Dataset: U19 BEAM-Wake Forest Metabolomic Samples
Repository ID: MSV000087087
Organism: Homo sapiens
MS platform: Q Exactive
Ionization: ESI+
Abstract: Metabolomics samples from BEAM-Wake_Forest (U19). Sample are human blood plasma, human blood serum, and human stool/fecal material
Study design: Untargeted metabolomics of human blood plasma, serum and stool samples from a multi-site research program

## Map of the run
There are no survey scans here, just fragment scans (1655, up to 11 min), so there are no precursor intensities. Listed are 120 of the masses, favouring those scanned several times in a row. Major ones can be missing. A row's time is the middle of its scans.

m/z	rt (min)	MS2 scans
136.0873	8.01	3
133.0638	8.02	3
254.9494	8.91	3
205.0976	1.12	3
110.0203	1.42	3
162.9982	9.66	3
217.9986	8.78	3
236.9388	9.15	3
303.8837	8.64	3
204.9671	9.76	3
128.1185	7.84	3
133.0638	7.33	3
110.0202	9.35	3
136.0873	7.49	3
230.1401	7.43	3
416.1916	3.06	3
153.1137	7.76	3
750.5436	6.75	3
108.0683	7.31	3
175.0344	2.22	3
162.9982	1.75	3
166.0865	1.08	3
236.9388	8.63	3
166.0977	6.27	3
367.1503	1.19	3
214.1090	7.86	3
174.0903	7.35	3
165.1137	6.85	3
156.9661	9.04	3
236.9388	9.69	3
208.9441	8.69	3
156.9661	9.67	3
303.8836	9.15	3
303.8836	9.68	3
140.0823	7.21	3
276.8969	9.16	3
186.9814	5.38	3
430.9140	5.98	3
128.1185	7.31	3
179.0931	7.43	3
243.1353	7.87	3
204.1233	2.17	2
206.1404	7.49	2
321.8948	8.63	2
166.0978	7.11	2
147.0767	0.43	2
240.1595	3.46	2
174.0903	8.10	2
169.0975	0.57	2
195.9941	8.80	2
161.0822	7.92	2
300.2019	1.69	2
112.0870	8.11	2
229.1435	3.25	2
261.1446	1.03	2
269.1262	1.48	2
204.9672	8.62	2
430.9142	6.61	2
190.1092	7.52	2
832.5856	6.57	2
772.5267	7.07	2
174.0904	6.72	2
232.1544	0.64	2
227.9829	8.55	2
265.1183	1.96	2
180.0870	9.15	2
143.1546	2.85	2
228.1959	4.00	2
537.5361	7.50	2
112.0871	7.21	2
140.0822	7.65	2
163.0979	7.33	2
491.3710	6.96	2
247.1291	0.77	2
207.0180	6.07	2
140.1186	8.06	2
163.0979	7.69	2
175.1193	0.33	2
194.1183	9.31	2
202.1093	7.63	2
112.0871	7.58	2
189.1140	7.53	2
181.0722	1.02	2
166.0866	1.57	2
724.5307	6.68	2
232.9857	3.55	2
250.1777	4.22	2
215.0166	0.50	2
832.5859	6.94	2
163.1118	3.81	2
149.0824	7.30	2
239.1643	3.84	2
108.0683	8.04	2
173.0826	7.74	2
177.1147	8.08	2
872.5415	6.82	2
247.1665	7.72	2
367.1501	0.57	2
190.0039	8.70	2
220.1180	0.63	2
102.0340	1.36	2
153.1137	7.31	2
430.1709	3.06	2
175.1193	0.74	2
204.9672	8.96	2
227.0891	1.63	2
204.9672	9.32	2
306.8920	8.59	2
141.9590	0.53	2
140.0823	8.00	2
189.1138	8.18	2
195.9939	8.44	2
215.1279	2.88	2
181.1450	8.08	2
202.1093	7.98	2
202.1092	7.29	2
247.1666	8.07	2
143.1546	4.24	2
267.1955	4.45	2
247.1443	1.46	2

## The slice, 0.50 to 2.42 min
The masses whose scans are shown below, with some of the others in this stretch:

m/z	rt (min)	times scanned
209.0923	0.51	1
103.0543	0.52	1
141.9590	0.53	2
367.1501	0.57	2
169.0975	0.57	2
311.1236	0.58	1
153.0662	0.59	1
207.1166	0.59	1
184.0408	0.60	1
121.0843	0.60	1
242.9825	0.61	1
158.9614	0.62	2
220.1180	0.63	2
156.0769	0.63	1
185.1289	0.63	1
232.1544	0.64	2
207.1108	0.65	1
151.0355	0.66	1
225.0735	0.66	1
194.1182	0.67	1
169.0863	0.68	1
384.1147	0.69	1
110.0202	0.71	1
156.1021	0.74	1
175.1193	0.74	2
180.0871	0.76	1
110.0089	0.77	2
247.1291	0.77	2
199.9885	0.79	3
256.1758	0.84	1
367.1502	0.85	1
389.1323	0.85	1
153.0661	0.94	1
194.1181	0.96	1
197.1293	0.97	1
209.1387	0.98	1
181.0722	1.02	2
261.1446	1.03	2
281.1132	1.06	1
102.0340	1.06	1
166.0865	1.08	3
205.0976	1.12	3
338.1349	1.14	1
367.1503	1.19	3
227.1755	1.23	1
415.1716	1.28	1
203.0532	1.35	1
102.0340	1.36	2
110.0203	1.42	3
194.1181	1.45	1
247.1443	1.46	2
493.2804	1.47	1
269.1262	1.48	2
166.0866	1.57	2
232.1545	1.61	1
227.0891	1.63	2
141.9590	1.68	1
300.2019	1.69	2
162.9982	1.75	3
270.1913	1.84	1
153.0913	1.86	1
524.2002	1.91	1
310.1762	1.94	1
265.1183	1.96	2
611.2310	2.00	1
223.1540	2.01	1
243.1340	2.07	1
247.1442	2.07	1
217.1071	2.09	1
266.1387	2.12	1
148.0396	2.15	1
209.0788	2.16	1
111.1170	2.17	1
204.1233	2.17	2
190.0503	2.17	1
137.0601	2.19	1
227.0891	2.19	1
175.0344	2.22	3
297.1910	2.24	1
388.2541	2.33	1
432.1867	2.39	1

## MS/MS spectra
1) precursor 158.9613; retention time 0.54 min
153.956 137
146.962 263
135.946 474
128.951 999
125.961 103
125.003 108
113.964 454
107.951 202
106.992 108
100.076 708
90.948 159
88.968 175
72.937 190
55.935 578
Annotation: Reads as salt cluster ion. Estimated probability 0.80.

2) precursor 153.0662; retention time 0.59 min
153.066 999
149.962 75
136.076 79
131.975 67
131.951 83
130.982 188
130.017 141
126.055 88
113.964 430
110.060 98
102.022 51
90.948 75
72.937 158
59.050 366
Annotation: C7H9N2O2+; most likely C7H8N2O2 as [M+H]+. No structure assigned.

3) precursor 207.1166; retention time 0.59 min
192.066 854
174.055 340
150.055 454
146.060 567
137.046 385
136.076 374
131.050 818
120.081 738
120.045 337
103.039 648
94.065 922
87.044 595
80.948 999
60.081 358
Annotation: By mass alone: 87.044 C4H7O2+, 60.081 C3H10N+.

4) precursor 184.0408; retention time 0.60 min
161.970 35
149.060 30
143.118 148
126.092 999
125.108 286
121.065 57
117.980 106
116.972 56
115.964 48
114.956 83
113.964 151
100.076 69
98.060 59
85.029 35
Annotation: By mass alone: 121.065 C8H9O+, 98.060 C5H8NO+.

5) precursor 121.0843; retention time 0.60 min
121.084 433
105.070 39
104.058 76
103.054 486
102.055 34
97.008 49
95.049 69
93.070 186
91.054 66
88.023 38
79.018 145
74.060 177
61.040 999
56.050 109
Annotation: By mass alone: 74.060 C3H8NO+.

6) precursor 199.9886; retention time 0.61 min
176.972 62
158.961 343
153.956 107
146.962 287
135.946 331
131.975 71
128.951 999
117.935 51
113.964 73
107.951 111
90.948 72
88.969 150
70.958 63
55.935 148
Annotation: Reads as inorganic or metal-containing ion. Estimated probability 0.80.

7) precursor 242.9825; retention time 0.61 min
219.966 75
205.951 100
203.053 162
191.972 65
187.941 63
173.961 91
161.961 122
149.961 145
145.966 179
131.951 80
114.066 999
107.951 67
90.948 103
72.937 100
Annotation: Reads as inorganic or metal-containing ion. Estimated probability 0.80.

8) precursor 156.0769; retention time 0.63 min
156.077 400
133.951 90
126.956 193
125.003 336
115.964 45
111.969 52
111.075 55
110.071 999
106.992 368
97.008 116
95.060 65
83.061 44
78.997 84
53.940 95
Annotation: Ion formula C6H10N3O2+; adduct and structure open. A better scan would help confirm this.

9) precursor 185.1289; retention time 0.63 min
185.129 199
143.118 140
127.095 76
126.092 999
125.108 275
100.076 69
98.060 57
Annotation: C9H17N2O2+; most likely C9H16N2O2 as [M+H]+. No structure assigned. Estimated probability 0.87.
Possible structures for C9H16N2O2 [M+H]+ (probability):
  N-[3-(2-oxopyrrolidin-1-yl)propyl]acetamide, CC(=O)NCCCN1CCCC1=O (0.44)
  other (0.56)
Peak assignments:
  185.129 = C9H17N2O2+ precursor
  143.118 = C7H15N2O+
  126.092 = C7H12NO+
  125.108 = C7H13N2+
  100.076 = C5H10NO+
  98.060 = C5H8NO+

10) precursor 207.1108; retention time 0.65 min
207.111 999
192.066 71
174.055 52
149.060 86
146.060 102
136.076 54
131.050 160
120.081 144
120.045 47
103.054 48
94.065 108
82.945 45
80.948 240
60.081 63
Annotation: Elutes with scan 9, and together they fit one molecule, C9H16N2O2, as [M+H]+ there and [M+Na]+ here. The ion is then C9H16N2NaO2+.

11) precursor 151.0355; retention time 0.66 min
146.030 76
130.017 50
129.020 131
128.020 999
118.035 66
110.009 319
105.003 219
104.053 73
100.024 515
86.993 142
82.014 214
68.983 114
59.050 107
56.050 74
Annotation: Probably not a sample metabolite as such: magnesium adduct ion, MgC5H7N2O2+. Estimated probability 0.79.

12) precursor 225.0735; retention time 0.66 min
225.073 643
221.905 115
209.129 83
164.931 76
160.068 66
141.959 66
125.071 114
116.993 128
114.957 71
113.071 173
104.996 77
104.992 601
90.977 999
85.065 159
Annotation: Ion formula C9H14NaO5+; adduct and structure open. This ion alone may not settle the call. Much of the strong signal is not assigned to this ion.

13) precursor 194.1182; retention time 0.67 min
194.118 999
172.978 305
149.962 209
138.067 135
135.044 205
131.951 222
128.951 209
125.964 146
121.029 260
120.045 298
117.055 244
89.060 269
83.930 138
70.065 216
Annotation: Ion formula C11H16NO2+; adduct and structure open. A better scan would help confirm this.

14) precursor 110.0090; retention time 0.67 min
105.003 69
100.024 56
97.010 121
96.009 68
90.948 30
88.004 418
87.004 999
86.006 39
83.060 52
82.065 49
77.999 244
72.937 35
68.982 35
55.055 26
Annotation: Probably not a sample metabolite as such: magnesium adduct ion, MgC3H4NO2+. Estimated probability 0.94.

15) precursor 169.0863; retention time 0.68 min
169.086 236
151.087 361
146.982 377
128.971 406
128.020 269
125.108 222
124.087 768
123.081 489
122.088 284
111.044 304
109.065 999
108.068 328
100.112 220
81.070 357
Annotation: Mass differences fit CH2O2 to 123.081, C2H4O2 to 109.065. By mass alone: 124.087 C6H10N3+, 123.081 C8H11O+, 111.044 C6H7O2+, 109.065 C7H9O+, 81.070 C6H9+.

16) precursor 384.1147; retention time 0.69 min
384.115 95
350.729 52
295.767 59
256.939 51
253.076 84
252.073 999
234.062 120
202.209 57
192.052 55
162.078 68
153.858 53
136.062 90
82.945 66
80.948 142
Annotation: Likely S-N6-succinyladenosine, O=C(O)CC(Nc1ncnc2c1ncn2C1OC(CO)C(O)C1O)C(=O)O (C14H17N5O8, [M+H]+). A better scan would help confirm this. Estimated probability 0.80.
Possible structures for C14H17N5O8 [M+H]+ (probability):
  S-N6-succinyladenosine, O=C(O)CC(Nc1ncnc2c1ncn2C1OC(CO)C(O)C1O)C(=O)O (0.80)
  other (0.20)
Peak assignments:
  384.115 = C14H18N5O8+ precursor
  252.073 = C9H10N5O4+ (*n1cnc2c(NC(CC(=O)O)C(=O)O)ncnc21)
  234.062 = C9H8N5O3+
  192.052 = C7H6N5O2+
  162.078 = C7H8N5+
  136.062 = C5H6N5+ protonated adenine

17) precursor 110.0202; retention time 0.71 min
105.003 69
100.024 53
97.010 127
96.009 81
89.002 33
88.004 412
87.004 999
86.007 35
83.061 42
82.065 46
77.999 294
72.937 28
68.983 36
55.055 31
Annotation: Reads as inorganic or metal-containing ion. Estimated probability 0.91.

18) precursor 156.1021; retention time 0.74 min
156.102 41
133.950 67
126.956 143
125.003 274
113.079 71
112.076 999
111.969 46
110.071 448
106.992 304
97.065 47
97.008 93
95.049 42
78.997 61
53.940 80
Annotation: Ion formula C8H14NO2+; adduct and structure open.

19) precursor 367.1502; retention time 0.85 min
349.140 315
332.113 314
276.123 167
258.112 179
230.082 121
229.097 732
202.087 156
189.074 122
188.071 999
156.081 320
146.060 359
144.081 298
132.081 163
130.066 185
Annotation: Formula C17H22N2O7, ion [M+H]+. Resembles 1-beta-D-Glucopyranosyl-L-tryptophan (NC(Cc1cn(C2OC(CO)C(O)C(O)C2O)c2ccccc12)C(=O)O) but not peak for peak; possibly an isomer.
Peak assignments:
  332.113 = C17H18NO6+
  276.123 = C15H18NO4+
  258.112 = C15H16NO3+
  230.082 = C13H12NO3+
  229.097 = C13H13N2O2+
  202.087 = C12H12NO2+
  188.071 = C11H10NO2+
  156.081 = C11H10N+
  146.060 = C9H8NO+
  144.081 = C10H10N+
  132.081 = C9H10N+
  130.066 = C9H8N+

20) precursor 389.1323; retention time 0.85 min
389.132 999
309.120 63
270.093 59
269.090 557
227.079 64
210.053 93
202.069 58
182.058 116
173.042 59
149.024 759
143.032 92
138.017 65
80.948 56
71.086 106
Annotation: Comes out with scan 19, and together they fit one molecule, C17H22N2O7, as [M+H]+ there and [M+Na]+ here. That would make the ion C17H22N2NaO7+.
Possible structures for C17H22N2O7 [M+Na]+ (probability):
  O=CC(NC(Cc1c[nH]c2ccccc12)C(=O)O)C(O)C(O)C(O)CO (in silico) (0.17)
  Tryptophan 2-C-mannoside, NC(Cc1c(C2OC(CO)C(O)C(O)C2O)[nH]c2ccccc12)C(=O)O (0.08)
  O=C(O)C1Cc2c([nH]c3ccccc23)C(C(O)C(O)C(O)C(O)CO)N1 (0.04)
  other (0.71)
Peak assignments:
  389.132 = C17H22N2NaO7+ precursor
  269.090 = C13H14N2NaO3+
  227.079 = C11H12N2NaO2+
  210.053 = C11H9NNaO2+
  202.069 = C6H13NNaO5+
  182.058 = C10H9NNaO+
  173.042 = C5H10NaO5+
  149.024 = C8H5O3+
  143.032 = C4H8NaO4+
  138.017 = C4H5NNaO3+
  71.086 = C5H11+

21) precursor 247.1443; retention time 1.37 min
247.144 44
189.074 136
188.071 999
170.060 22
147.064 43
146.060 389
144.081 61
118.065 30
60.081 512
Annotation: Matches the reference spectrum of Hypaphorine. Formula C14H18N2O2, ion [M+H]+, structure C[N+](C)(C)C(Cc1c[nH]c2ccccc12)C(=O)[O-].
Peak assignments:
  247.144 = C14H19N2O2+ precursor
  188.071 = C11H10NO2+
  170.060 = C11H8NO+
  146.060 = C9H8NO+
  144.081 = C10H10N+
  118.065 = C8H8N+ (*c1c[nH]c2ccccc12)
  60.081 = C3H10N+ protonated trimethylamine

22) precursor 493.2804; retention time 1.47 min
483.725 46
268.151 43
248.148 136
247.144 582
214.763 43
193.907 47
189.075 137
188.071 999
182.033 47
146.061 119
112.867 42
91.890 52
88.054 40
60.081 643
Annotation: Appears at about the same time as scan 21, and together they fit one molecule, C14H18N2O2, as [M+H]+ there and [2M+H]+ here. So this ion is probably C28H37N4O4+.
Peak assignments:
  247.144 = C14H19N2O2+
  188.071 = C11H10NO2+
  146.061 = C9H8NO+
  60.081 = C3H10N+

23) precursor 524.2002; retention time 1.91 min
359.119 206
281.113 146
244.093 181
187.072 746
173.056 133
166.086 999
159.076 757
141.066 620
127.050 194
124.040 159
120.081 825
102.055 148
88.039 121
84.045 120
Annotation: C22H30N5O10+; most likely C22H29N5O10 as [M+H]+. No structure assigned. Estimated probability 0.98.
Peak assignments:
  281.113 = C13H17N2O5+
  244.093 = C9H14N3O5+
  187.072 = C7H11N2O4+
  173.056 = C6H9N2O4+
  166.086 = C9H12NO2+
  159.076 = C6H11N2O3+
  141.066 = C6H9N2O2+
  127.050 = C5H7N2O2+
  124.040 = C6H6NO2+
  120.081 = C8H10N+
  102.055 = C4H8NO2+
  88.039 = C3H6NO2+
  84.045 = C4H6NO+

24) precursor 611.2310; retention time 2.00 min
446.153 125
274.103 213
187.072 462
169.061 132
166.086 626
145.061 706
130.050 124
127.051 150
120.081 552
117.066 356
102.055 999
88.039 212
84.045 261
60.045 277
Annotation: C25H35N6O12+; most likely C25H34N6O12 as [M+H]+. No structure assigned. Estimated probability 0.99. Likely class: Polypeptides.
Peak assignments:
  446.153 = C16H24N5O10+
  274.103 = C10H16N3O6+
  187.072 = C7H11N2O4+
  169.061 = C7H9N2O3+
  166.086 = C9H12NO2+
  145.061 = C5H9N2O3+
  130.050 = C5H8NO3+
  127.051 = C5H7N2O2+
  120.081 = C8H10N+
  117.066 = C4H9N2O2+
  102.055 = C4H8NO2+
  88.039 = C3H6NO2+
  84.045 = C4H6NO+
  60.045 = C2H6NO+

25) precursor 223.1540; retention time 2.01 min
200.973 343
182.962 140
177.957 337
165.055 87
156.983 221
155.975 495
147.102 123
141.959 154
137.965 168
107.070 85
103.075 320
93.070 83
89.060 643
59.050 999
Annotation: C10H23O5+; most likely C10H22O5 as [M+H]+. No structure assigned. Estimated probability 0.99.
Peak assignments:
  147.102 = C7H15O3+
  107.070 = C4H11O3+
  103.075 = C5H11O2+
  93.070 = C7H9+
  89.060 = C4H9O2+
  59.050 = C3H7O+

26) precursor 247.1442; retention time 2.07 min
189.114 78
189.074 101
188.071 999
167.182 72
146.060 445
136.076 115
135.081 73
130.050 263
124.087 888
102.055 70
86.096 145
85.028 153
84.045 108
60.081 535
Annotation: Ion formula C14H19N2O2+; adduct and structure open. Estimated probability 1.00. Likely class: Carboxylic acids and derivatives.
Peak assignments:
  188.071 = C11H10NO2+
  146.060 = C9H8NO+
  136.076 = C8H10NO+
  135.081 = C9H11O+
  102.055 = C4H8NO2+
  86.096 = C5H12N+
  85.028 = C4H5O2+
  84.045 = C4H6NO+
  60.081 = C3H10N+

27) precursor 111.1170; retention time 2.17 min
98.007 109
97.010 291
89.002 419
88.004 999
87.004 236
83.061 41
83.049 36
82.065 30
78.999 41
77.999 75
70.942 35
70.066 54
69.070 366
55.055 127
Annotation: Ion formula C8H15+; adduct and structure open. A better scan would help confirm this. Much of the strong signal is not assigned to this ion.

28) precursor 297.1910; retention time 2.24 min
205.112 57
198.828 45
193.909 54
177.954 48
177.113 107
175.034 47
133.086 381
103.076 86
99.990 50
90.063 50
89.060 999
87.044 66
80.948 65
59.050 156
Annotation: C13H29O7+; most likely C13H28O7 as [M+H]+. No structure assigned. Estimated probability 0.97. Likely class: Organooxygen compounds.
Possible structures for C13H28O7 [M+H]+ (probability):
  hexaethylene glycol monomethyl ether, COCCOCCOCCOCCOCCOCCO (0.19)
  CC(CO)OCCOCCOCCOCCOCCO (in silico) (0.11)
  OCCCOCCOCCOCCOCCOCCO (0.10)
  CC(O)COCCOCCOCCOCCOCCO (0.09)
  other (0.51)
Peak assignments:
  177.113 = C8H17O4+
  133.086 = C6H13O3+
  103.076 = C5H11O2+
  89.060 = C4H9O2+
  87.044 = C4H7O2+
  59.050 = C3H7O+

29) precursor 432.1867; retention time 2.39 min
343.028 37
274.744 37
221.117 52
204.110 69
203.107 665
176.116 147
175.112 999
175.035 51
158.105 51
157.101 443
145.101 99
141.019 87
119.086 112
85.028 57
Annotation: C19H30NO10+; most likely C19H26O10 as [M+NH4]+. No structure assigned. Estimated probability 0.94.
Peak assignments:
  221.117 = C13H17O3+
  203.107 = C13H15O2+
  175.112 = C12H15O+
  157.101 = C12H13+
  145.101 = C11H13+
  141.019 = C6H5O4+
  119.086 = C9H11+
  85.028 = C4H5O2+

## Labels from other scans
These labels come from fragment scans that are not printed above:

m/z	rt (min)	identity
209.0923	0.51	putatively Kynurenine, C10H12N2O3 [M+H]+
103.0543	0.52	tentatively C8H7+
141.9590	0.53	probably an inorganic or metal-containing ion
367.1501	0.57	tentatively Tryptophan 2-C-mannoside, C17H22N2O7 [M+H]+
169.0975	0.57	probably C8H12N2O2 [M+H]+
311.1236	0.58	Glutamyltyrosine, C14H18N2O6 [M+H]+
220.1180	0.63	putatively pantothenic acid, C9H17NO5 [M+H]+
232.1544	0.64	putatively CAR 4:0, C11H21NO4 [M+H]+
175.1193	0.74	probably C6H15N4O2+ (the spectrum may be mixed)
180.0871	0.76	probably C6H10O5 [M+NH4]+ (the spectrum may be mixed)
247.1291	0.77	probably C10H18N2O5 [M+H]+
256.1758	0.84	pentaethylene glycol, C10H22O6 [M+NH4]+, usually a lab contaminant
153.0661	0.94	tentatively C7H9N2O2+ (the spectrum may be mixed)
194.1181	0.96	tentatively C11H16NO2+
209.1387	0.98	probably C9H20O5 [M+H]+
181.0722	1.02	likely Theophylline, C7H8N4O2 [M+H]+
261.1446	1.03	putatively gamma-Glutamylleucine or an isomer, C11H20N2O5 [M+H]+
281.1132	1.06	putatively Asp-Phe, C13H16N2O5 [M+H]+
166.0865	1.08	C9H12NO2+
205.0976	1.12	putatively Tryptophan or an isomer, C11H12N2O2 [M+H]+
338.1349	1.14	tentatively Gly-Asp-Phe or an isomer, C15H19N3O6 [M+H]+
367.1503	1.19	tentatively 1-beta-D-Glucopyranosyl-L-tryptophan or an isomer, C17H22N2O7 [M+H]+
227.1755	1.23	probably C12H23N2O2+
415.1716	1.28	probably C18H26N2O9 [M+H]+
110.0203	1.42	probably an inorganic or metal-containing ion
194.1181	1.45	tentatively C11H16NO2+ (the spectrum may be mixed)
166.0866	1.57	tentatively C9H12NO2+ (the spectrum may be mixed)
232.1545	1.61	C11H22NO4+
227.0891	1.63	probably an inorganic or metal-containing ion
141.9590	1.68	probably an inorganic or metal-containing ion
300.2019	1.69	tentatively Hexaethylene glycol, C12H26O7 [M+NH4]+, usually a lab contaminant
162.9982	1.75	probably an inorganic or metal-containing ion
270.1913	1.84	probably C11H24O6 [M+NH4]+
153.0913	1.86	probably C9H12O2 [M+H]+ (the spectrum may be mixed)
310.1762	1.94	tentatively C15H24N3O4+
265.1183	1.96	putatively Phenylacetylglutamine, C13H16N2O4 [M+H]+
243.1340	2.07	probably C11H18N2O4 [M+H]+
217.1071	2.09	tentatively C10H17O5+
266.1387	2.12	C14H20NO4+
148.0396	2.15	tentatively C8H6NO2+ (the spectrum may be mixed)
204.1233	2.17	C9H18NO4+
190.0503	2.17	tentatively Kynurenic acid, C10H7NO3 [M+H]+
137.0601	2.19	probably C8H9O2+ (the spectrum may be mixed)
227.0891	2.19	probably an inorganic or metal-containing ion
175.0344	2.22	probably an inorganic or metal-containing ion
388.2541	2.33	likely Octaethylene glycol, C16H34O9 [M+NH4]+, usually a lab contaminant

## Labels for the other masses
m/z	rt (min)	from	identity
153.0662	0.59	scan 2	probably C7H8N2O2 [M+H]+
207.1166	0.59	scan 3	not assigned
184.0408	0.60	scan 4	not assigned
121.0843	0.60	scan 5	not assigned
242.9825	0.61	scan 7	probably an inorganic or metal-containing ion
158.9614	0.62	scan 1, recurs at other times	probably a salt cluster ion (perhaps background, or a peak's tail)
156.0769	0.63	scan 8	probably C6H10N3O2+
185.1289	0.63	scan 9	probably C9H16N2O2 [M+H]+
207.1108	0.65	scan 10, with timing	probably [M+Na]+ of the molecule that gives 185.1289 (C9H16N2O2)
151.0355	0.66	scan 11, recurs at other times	probably a magnesium adduct ion (perhaps background, or a peak's tail)
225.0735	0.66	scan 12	probably C9H14NaO5+ (the spectrum may be mixed)
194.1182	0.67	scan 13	probably C11H16NO2+
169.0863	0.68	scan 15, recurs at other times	not assigned (perhaps background, or a peak's tail)
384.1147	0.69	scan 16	likely S-N6-succinyladenosine, C14H17N5O8 [M+H]+
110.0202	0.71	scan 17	probably an inorganic or metal-containing ion
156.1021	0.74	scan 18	probably C8H14NO2+
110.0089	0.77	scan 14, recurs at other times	probably a magnesium adduct ion (perhaps background, or a peak's tail)
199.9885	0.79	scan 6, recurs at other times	probably an inorganic or metal-containing ion (perhaps background, or a peak's tail)
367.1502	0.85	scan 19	tentatively 1-beta-D-Glucopyranosyl-L-tryptophan or an isomer, C17H22N2O7 [M+H]+
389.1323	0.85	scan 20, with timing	probably [M+Na]+ of the molecule that gives 367.1502 (tentatively 1-beta-D-Glucopyranosyl-L-tryptophan or an isomer)
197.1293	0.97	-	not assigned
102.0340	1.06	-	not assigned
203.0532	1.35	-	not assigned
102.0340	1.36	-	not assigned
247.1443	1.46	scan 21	putatively Hypaphorine, C14H18N2O2 [M+H]+
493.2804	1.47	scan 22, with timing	probably [2M+H]+ of the molecule that gives 247.1443 (putatively Hypaphorine)
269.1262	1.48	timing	probably [M+Na]+ of the molecule that gives 247.1443 (putatively Hypaphorine)
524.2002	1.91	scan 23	probably C22H29N5O10 [M+H]+
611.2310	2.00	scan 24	probably C25H34N6O12 [M+H]+
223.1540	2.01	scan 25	probably C10H22O5 [M+H]+
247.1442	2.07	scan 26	C14H19N2O2+
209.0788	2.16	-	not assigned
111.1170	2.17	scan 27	probably C8H15+ (the spectrum may be mixed)
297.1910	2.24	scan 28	probably C13H28O7 [M+H]+
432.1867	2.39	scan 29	probably C19H26O10 [M+NH4]+

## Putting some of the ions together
- At 0.63 min, 2 masses probably come from one molecule, C9H16N2O2: 185.1289 [M+H]+ and 207.1108 [M+Na]+.
- At 0.85 min, 2 masses probably come from one molecule, tentatively 1-beta-D-Glucopyranosyl-L-tryptophan or an isomer (C17H22N2O7): 367.1502 [M+H]+ and 389.1323 [M+Na]+.
- At 1.46 min, 3 masses probably come from one molecule, putatively Hypaphorine (C14H18N2O2): 247.1443 [M+H]+, 269.1262 [M+Na]+ and 493.2804 [2M+H]+.